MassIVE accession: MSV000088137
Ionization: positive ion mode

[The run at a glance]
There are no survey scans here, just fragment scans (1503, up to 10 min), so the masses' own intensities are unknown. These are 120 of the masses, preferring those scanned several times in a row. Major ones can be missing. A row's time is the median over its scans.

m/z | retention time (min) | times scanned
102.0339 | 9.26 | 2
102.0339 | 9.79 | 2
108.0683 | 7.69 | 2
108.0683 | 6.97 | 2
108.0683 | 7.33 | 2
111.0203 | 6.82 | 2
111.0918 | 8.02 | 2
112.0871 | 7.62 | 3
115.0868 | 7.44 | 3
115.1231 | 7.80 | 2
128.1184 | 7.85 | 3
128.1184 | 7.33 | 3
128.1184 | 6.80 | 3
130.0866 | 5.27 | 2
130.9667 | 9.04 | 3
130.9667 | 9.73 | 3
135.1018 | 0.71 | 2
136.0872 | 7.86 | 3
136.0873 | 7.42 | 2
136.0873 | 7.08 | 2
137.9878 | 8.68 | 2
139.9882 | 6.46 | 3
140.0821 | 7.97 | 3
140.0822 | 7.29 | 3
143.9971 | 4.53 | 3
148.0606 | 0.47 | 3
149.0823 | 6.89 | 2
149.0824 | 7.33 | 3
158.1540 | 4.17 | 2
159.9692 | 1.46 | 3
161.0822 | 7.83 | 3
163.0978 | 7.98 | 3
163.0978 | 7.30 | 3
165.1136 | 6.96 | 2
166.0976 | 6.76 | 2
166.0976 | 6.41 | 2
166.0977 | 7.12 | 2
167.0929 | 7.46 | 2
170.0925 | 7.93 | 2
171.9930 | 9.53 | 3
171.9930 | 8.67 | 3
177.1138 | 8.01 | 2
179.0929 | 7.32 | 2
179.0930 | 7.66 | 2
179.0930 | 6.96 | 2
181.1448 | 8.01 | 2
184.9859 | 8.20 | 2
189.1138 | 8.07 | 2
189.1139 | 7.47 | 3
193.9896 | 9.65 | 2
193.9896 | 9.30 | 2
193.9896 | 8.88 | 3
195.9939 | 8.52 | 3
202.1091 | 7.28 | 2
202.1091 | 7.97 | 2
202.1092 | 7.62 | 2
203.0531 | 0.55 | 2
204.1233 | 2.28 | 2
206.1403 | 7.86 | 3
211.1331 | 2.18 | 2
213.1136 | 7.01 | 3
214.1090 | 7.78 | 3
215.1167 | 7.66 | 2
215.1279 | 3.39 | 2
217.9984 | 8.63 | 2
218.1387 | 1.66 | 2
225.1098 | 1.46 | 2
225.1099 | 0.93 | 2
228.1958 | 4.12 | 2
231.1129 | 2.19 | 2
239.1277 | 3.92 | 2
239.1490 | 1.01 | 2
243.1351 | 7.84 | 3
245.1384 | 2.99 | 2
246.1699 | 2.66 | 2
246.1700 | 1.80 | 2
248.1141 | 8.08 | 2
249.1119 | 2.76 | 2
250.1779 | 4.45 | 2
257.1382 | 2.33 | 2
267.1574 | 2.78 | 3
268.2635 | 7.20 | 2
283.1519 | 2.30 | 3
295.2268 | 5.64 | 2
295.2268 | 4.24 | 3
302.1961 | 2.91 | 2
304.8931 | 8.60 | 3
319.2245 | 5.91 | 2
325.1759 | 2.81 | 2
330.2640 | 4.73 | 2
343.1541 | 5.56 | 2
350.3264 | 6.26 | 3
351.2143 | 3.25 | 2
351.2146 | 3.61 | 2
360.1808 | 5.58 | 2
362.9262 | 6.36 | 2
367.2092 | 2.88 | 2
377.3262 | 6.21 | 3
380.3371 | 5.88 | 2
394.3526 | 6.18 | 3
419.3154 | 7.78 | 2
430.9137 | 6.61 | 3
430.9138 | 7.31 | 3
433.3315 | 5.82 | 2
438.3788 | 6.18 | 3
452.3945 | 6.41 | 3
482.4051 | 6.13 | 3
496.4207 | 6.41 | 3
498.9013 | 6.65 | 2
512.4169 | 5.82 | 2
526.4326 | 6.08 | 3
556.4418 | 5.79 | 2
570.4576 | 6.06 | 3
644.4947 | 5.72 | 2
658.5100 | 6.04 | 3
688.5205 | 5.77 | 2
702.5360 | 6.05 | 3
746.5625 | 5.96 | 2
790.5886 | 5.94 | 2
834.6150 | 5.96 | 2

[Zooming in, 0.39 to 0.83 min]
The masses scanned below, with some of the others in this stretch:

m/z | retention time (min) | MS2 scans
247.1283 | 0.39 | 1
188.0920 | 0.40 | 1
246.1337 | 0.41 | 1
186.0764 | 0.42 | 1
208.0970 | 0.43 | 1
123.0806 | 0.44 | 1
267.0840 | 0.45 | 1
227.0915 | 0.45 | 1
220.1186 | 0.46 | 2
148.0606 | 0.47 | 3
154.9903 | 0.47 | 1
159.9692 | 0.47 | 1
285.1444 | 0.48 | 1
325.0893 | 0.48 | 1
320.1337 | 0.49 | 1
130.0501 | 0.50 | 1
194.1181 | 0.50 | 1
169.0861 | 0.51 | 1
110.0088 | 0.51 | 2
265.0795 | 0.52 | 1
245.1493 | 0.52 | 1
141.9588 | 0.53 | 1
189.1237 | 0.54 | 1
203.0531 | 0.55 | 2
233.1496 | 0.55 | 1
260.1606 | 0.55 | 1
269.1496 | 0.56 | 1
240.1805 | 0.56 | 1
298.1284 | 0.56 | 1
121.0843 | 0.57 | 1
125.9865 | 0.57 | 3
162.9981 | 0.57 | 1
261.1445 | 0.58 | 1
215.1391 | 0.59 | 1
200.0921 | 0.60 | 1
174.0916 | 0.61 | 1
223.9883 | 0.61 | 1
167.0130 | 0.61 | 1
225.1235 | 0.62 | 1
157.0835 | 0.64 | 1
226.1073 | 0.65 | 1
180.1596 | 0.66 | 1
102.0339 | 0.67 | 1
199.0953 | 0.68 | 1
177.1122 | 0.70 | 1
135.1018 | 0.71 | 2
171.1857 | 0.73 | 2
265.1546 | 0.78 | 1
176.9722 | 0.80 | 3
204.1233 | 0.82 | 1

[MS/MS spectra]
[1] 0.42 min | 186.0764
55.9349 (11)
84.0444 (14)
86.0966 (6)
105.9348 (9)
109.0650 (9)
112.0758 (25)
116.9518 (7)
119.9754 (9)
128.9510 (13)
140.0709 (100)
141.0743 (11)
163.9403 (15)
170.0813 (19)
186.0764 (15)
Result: Composition C8H12NO4+; not identified further. This scan alone may not settle the call. (p = 0.98).
Chance of each structure for C8H11NO4 [M+H]+:
  21% 1-(2-oxopropanoyl)pyrrolidine-2-carboxylic acid, CC(=O)C(=O)N1CCCC1C(=O)O
  79% other
Peaks:
  84.0444 C4H6NO+
  86.0966 C5H12N+ (C3O4 lost)
  109.0650 C7H9O+ (CH3NO3 lost)
  112.0758 C6H10NO+ (C2H2O3 lost)
  140.0709 C7H10NO2+ (CH2O2 lost)
  186.0764 C8H12NO4+ precursor

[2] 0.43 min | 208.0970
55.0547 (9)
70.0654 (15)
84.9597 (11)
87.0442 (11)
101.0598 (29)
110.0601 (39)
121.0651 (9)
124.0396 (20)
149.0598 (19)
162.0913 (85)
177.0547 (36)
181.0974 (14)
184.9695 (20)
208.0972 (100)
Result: C11H14NO3+; most likely C11H13NO3 as [M+H]+. No structure assigned. This scan alone may not settle the call. (p = 0.77).
Chance of each structure for C11H13NO3 [M+H]+:
  8% CC1NC(C(=O)O)Cc2cc(O)ccc21
  7% 4-acetyl-phenylalanine, CC(=O)c1ccc(CC(N)C(=O)O)cc1
  85% other
Peaks:
  55.0547 C4H7+
  70.0654 C4H8N+
  87.0442 C4H7O2+
  101.0598 C5H9O2+
  110.0601 C6H8NO+ (C5H6O2 lost)
  121.0651 C8H9O+ (C3H5NO2 lost)
  124.0396 C6H6NO2+ (C5H8O lost)
  149.0598 C9H9O2+ (C2H5NO lost)
  162.0913 C10H12NO+ (CH2O2 lost)
  177.0547 C10H9O3+ (CH5N lost)
  208.0972 C11H14NO3+ precursor

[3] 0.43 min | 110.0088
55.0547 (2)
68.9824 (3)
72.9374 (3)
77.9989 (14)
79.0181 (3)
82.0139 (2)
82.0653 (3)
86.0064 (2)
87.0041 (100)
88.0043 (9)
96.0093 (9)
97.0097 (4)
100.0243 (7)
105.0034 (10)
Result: Likely magnesium adduct ion: MgC3H4NO2+. (p = 0.94)

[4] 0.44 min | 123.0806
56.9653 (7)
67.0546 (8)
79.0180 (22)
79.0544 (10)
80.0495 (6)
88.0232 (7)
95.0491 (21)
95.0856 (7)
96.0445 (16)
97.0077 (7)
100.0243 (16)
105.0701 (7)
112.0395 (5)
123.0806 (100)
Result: C8H11O+; most likely C8H10O as [M+H]+. No structure assigned.

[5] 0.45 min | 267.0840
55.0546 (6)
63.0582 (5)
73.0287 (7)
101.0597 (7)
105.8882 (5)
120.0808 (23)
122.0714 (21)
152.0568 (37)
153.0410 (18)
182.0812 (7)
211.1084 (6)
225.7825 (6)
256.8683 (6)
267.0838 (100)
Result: Candidate ion formulas, none certain: C9H11N6O4+ 0.78. If right, neutral C9H10N6O4, [M+H]+. Assuming C9H11N6O4+: assigned product ions: 153.0410 C5H5N4O2+, 152.0568 C5H6N5O+, 122.0714 C6H8N3+, 101.0597 C5H9O2+, 73.0287 C3H5O2+, 55.0546 C4H7+. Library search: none.

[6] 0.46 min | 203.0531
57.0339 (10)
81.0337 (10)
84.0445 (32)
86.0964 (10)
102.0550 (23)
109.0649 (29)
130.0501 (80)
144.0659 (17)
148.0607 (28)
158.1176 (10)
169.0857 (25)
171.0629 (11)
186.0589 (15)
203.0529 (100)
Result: By mass alone: 130.0501 C5H8NO3+, 84.0445 C4H6NO+, 57.0339 C3H5O+. Often a marker: 84.0445 (glutamate or glutamine fragment); isomers are possible. No confident formula. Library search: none.

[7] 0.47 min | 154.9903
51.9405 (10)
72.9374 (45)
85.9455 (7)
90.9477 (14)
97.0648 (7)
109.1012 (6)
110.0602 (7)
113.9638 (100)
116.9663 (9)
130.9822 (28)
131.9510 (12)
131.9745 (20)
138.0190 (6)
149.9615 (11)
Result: Reads as inorganic or metal-containing ion. (p = 0.80)

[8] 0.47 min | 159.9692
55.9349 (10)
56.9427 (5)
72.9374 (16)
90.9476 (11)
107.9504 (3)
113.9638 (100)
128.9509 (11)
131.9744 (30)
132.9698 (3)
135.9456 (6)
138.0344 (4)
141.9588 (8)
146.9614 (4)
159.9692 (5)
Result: Reads as inorganic or metal-containing ion. (p = 0.80)

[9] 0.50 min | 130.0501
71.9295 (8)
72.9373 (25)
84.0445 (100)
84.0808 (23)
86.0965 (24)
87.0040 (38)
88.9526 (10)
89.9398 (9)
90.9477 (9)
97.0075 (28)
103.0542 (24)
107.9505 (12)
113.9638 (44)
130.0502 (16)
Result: C5H8NO3+; most likely C5H7NO3 as [M+H]+. No structure assigned. Much of the strong signal is not assigned to this ion.

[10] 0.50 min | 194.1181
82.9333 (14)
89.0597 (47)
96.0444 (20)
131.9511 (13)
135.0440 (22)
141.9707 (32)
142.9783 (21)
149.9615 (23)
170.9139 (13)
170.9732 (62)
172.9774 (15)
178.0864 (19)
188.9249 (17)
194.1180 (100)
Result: Ion formula probably C11H16NO2+. This scan alone may not settle the call.

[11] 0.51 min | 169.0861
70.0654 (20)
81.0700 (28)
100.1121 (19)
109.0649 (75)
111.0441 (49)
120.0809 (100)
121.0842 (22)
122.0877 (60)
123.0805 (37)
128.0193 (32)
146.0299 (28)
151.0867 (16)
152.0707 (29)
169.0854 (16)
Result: Neutral losses: CH2O2 to 123.0805, C2H4O2 to 109.0649. By mass alone: 123.0805 C8H11O+, 120.0809 C8H10N+, 111.0441 C6H7O2+, 109.0649 C7H9O+, 81.0700 C6H9+. Often a marker: 120.0809 (phenylalanine immonium); isomers are possible. No confident formula. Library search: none.

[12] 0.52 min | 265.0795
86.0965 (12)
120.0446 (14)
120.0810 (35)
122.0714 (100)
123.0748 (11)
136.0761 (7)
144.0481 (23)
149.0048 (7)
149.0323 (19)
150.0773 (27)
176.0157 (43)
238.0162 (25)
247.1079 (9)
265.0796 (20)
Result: Composition C10H14N2NaO5+; not identified further.

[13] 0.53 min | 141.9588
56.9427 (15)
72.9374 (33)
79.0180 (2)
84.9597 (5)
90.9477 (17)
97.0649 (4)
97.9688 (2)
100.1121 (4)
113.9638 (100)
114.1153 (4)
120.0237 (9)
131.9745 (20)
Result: Reads as inorganic or metal-containing ion. (p = 0.80)

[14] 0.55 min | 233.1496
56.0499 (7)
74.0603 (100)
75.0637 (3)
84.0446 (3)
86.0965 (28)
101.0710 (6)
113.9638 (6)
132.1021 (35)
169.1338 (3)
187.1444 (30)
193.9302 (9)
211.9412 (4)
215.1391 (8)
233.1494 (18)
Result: C10H21N2O4+; most likely C10H20N2O4 as [M+H]+. No structure assigned. (p = 0.97). Class: Carboxylic acids and derivatives.
Peaks:
  56.0499 C3H6N+
  74.0603 C3H8NO+
  86.0965 C5H12N+
  101.0710 C4H9N2O+
  132.1021 C6H14NO2+
  187.1444 C9H19N2O2+ (CH2O2 lost)
  215.1391 C10H19N2O3+ (H2O lost)
  233.1494 C10H21N2O4+ precursor

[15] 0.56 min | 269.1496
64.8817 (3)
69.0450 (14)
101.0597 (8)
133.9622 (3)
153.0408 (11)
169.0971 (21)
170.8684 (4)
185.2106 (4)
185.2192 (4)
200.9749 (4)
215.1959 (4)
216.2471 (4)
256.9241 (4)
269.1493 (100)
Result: Ion formula probably C13H21N2O4+. This scan alone may not settle the call.

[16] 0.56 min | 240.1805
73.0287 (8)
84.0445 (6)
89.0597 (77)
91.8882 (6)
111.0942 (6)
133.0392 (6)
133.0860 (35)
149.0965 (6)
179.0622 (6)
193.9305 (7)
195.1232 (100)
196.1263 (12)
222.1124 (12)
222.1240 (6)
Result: [M+NH4]+ of C10H22O5, probably 3,6,9,12-Tetraoxatetradecan-1-ol, CCOCCOCCOCCOCCO. (p = 0.70).
Chance of each structure for C10H22O5 [M+NH4]+:
  70% 3,6,9,12-Tetraoxatetradecan-1-ol, CCOCCOCCOCCOCCO
  30% other
Peaks:
  73.0287 C3H5O2+
  89.0597 C4H9O2+
  195.1232 C8H19O5+ (C2H7N lost)

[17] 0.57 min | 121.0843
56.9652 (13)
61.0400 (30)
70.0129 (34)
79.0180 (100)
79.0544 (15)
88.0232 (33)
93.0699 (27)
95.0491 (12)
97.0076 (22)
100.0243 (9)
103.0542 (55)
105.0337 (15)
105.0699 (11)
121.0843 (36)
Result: Ion formula probably C8H10N+. What was isolated is the M+1 isotope of that ion.

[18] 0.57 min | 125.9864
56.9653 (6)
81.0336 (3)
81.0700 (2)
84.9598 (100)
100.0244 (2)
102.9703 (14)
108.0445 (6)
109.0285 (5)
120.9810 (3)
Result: Likely calcium adduct ion: CaC3H4NO2+. (p = 0.65)

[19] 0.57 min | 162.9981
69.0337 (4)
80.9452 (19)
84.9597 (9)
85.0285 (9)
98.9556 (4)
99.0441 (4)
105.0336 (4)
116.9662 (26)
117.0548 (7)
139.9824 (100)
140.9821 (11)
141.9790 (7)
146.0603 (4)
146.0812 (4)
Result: Reads as inorganic or metal-containing ion. (p = 0.80)

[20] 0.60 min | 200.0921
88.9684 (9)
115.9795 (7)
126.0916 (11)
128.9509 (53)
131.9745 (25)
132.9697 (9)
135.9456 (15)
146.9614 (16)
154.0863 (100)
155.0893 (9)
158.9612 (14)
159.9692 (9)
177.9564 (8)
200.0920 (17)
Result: Composition C9H14NO4+; not identified further. This scan alone may not settle the call.

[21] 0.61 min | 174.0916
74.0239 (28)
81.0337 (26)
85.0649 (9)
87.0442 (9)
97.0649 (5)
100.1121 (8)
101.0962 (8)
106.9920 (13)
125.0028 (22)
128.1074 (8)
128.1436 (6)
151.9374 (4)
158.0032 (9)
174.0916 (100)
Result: Ion formula probably C11H12NO+. This scan alone may not settle the call.

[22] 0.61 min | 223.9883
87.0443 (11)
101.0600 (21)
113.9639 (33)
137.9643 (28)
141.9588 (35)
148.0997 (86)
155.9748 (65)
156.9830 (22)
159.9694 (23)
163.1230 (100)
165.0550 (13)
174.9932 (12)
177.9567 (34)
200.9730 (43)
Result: Reads as inorganic or metal-containing ion. This scan alone may not settle the call. (p = 0.78)

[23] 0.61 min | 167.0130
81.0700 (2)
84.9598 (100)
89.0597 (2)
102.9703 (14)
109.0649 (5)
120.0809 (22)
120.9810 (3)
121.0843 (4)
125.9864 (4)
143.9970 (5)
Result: Likely calcium adduct ion: CaC5H7N2O2+. (p = 0.86)

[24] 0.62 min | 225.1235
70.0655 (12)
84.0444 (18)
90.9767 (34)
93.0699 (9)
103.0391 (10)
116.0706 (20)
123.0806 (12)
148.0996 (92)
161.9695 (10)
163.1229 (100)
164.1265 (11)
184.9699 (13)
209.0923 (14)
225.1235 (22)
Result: Ion formula probably C11H17N2O3+. (p = 0.81).
Peaks:
  70.0655 C4H8N+
  84.0444 C4H6NO+
  93.0699 C7H9+
  103.0391 C4H7O3+
  116.0706 C5H10NO2+
  123.0806 C8H11O+
  148.0996 C9H12N2+•
  163.1229 C10H15N2+ (CH2O3 lost)
  209.0923 C10H13N2O3+ (CH4 lost)
  225.1235 C11H17N2O3+ precursor

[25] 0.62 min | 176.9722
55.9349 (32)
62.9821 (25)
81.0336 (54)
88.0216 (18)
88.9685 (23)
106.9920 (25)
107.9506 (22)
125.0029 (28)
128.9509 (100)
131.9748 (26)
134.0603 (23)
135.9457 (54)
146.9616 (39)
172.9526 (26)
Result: Reads as inorganic or metal-containing ion. (p = 0.80)

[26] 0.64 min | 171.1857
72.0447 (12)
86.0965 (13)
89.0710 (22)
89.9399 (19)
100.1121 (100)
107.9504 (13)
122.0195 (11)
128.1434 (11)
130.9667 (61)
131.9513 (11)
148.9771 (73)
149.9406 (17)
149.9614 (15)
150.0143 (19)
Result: Composition C10H23N2+; not identified further. This scan alone may not settle the call. Much of the strong signal is not assigned to this ion.

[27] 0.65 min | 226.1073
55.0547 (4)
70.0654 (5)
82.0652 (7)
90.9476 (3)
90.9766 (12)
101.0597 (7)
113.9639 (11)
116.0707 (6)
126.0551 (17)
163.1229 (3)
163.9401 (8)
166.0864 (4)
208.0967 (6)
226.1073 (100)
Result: Ion formula probably C11H16NO4+. (p = 0.83).
Peaks:
  55.0547 C4H7+
  70.0654 C4H8N+
  82.0652 C5H8N+
  101.0597 C5H9O2+
  116.0707 C5H10NO2+
  126.0551 C6H8NO2+
  166.0864 C9H12NO2+ (C2H4O2 lost)
  208.0967 C11H14NO3+ (H2O lost)
  226.1073 C11H16NO4+ precursor

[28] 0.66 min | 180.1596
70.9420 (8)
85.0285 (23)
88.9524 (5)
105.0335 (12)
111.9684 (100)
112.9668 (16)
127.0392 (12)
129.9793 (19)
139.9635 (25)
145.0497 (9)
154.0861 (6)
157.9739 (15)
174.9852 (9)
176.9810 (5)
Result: Reads as inorganic or metal-containing ion. This scan alone may not settle the call. (p = 0.78)

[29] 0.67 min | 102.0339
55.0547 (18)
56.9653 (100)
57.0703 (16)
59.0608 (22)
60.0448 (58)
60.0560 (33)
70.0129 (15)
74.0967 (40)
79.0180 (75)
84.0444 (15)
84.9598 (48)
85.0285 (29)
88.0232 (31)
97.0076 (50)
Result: No confident formula. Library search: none.

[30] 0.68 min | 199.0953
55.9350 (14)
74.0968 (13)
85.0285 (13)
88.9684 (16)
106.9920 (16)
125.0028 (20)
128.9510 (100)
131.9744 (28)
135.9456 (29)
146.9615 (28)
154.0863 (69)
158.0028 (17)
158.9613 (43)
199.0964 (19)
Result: By mass alone: 154.0863 C8H12NO2+, 85.0285 C4H5O2+. No confident formula. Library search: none.

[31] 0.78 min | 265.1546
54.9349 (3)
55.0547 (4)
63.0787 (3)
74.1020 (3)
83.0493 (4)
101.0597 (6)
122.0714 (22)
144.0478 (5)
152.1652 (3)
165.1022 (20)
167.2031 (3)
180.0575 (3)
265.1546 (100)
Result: Composition C14H21N2O3+; not identified further. This scan alone may not settle the call.

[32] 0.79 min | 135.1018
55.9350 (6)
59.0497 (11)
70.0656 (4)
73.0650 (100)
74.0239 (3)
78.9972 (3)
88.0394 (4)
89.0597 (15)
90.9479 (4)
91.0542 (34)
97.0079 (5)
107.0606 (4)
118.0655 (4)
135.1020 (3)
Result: [M+H]+ of C6H14O3, probably 2-(2-Ethoxyethoxy)ethanol, CCOCCOCCO. (p = 0.80). Class: Organooxygen compounds.
Chance of each structure for C6H14O3 [M+H]+:
  80% 2-(2-Ethoxyethoxy)ethanol, CCOCCOCCO
  20% other
Peaks:
  59.0497 C3H7O+ (C3H8O2 lost)
  73.0650 C4H9O+ (*CCOCC)
  89.0597 C4H9O2+ (C2H6O lost)
  135.1020 C6H15O3+ precursor

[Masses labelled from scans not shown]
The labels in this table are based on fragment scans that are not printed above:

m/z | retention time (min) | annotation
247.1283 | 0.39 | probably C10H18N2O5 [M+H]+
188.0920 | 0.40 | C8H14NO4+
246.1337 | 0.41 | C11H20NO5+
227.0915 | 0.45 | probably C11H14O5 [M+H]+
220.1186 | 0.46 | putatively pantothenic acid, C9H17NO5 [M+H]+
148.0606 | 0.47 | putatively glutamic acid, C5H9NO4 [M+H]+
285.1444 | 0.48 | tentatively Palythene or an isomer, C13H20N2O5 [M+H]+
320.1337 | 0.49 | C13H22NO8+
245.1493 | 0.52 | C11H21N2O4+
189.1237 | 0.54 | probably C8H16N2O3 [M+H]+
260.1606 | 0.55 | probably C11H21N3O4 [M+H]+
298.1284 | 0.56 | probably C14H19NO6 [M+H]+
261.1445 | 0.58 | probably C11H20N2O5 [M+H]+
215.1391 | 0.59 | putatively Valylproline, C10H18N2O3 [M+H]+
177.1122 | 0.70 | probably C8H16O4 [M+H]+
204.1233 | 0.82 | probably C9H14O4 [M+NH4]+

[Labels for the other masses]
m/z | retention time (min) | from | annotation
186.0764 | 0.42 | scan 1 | probably C8H12NO4+
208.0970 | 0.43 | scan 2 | probably C11H13NO3 [M+H]+
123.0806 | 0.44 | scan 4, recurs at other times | probably C8H10O [M+H]+ (perhaps background, or a peak's tail)
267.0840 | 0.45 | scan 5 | not assigned
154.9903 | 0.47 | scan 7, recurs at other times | probably an inorganic or metal-containing ion (perhaps background, or a peak's tail)
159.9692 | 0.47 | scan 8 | probably an inorganic or metal-containing ion
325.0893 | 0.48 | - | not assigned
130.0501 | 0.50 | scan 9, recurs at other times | probably C5H7NO3 [M+H]+ (the spectrum may be mixed) (perhaps background, or a peak's tail)
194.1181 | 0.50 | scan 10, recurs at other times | tentatively C11H16NO2+ (perhaps background, or a peak's tail)
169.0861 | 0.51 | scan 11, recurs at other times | not assigned (perhaps background, or a peak's tail)
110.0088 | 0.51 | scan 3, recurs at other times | probably a magnesium adduct ion (perhaps background, or a peak's tail)
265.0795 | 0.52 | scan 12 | probably C10H14N2NaO5+
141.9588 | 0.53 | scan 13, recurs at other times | probably an inorganic or metal-containing ion (perhaps background, or a peak's tail)
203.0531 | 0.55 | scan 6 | not assigned
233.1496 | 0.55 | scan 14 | probably C10H20N2O4 [M+H]+
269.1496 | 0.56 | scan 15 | tentatively C13H21N2O4+
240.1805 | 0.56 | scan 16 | likely 3,6,9,12-Tetraoxatetradecan-1-ol, C10H22O5 [M+NH4]+, usually a lab contaminant
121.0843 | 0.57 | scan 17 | perhaps an isotope peak of C8H10N+
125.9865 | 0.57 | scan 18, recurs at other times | probably a calcium adduct ion (perhaps background, or a peak's tail)
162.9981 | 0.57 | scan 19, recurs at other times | probably an inorganic or metal-containing ion (perhaps background, or a peak's tail)
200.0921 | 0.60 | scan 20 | probably C9H14NO4+
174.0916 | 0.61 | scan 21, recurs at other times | tentatively C11H12NO+ (perhaps background, or a peak's tail)
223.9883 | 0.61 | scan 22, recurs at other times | probably an inorganic or metal-containing ion (perhaps background, or a peak's tail)
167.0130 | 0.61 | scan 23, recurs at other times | probably a calcium adduct ion (perhaps background, or a peak's tail)
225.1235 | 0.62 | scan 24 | tentatively C11H17N2O3+
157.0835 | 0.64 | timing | probably [M+Na]+ of the molecule that gives 135.1018 (likely 2-(2-Ethoxyethoxy)ethanol), usually a lab contaminant
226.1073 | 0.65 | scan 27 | tentatively C11H16NO4+
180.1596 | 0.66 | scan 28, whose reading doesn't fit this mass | not assigned
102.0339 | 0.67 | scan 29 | not assigned
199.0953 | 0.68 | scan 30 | not assigned
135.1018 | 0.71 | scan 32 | likely 2-(2-Ethoxyethoxy)ethanol, C6H14O3 [M+H]+, usually a lab contaminant
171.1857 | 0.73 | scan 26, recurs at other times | probably C10H23N2+ (the spectrum may be mixed) (perhaps background, or a peak's tail)
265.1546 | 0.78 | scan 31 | probably C14H21N2O3+
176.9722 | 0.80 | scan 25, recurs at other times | probably an inorganic or metal-containing ion (perhaps background, or a peak's tail)

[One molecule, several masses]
- At 0.71 min, 2 masses probably come from one molecule, likely 2-(2-Ethoxyethoxy)ethanol (C6H14O3), usually a lab contaminant: 135.1018 [M+H]+ and 157.0835 [M+Na]+.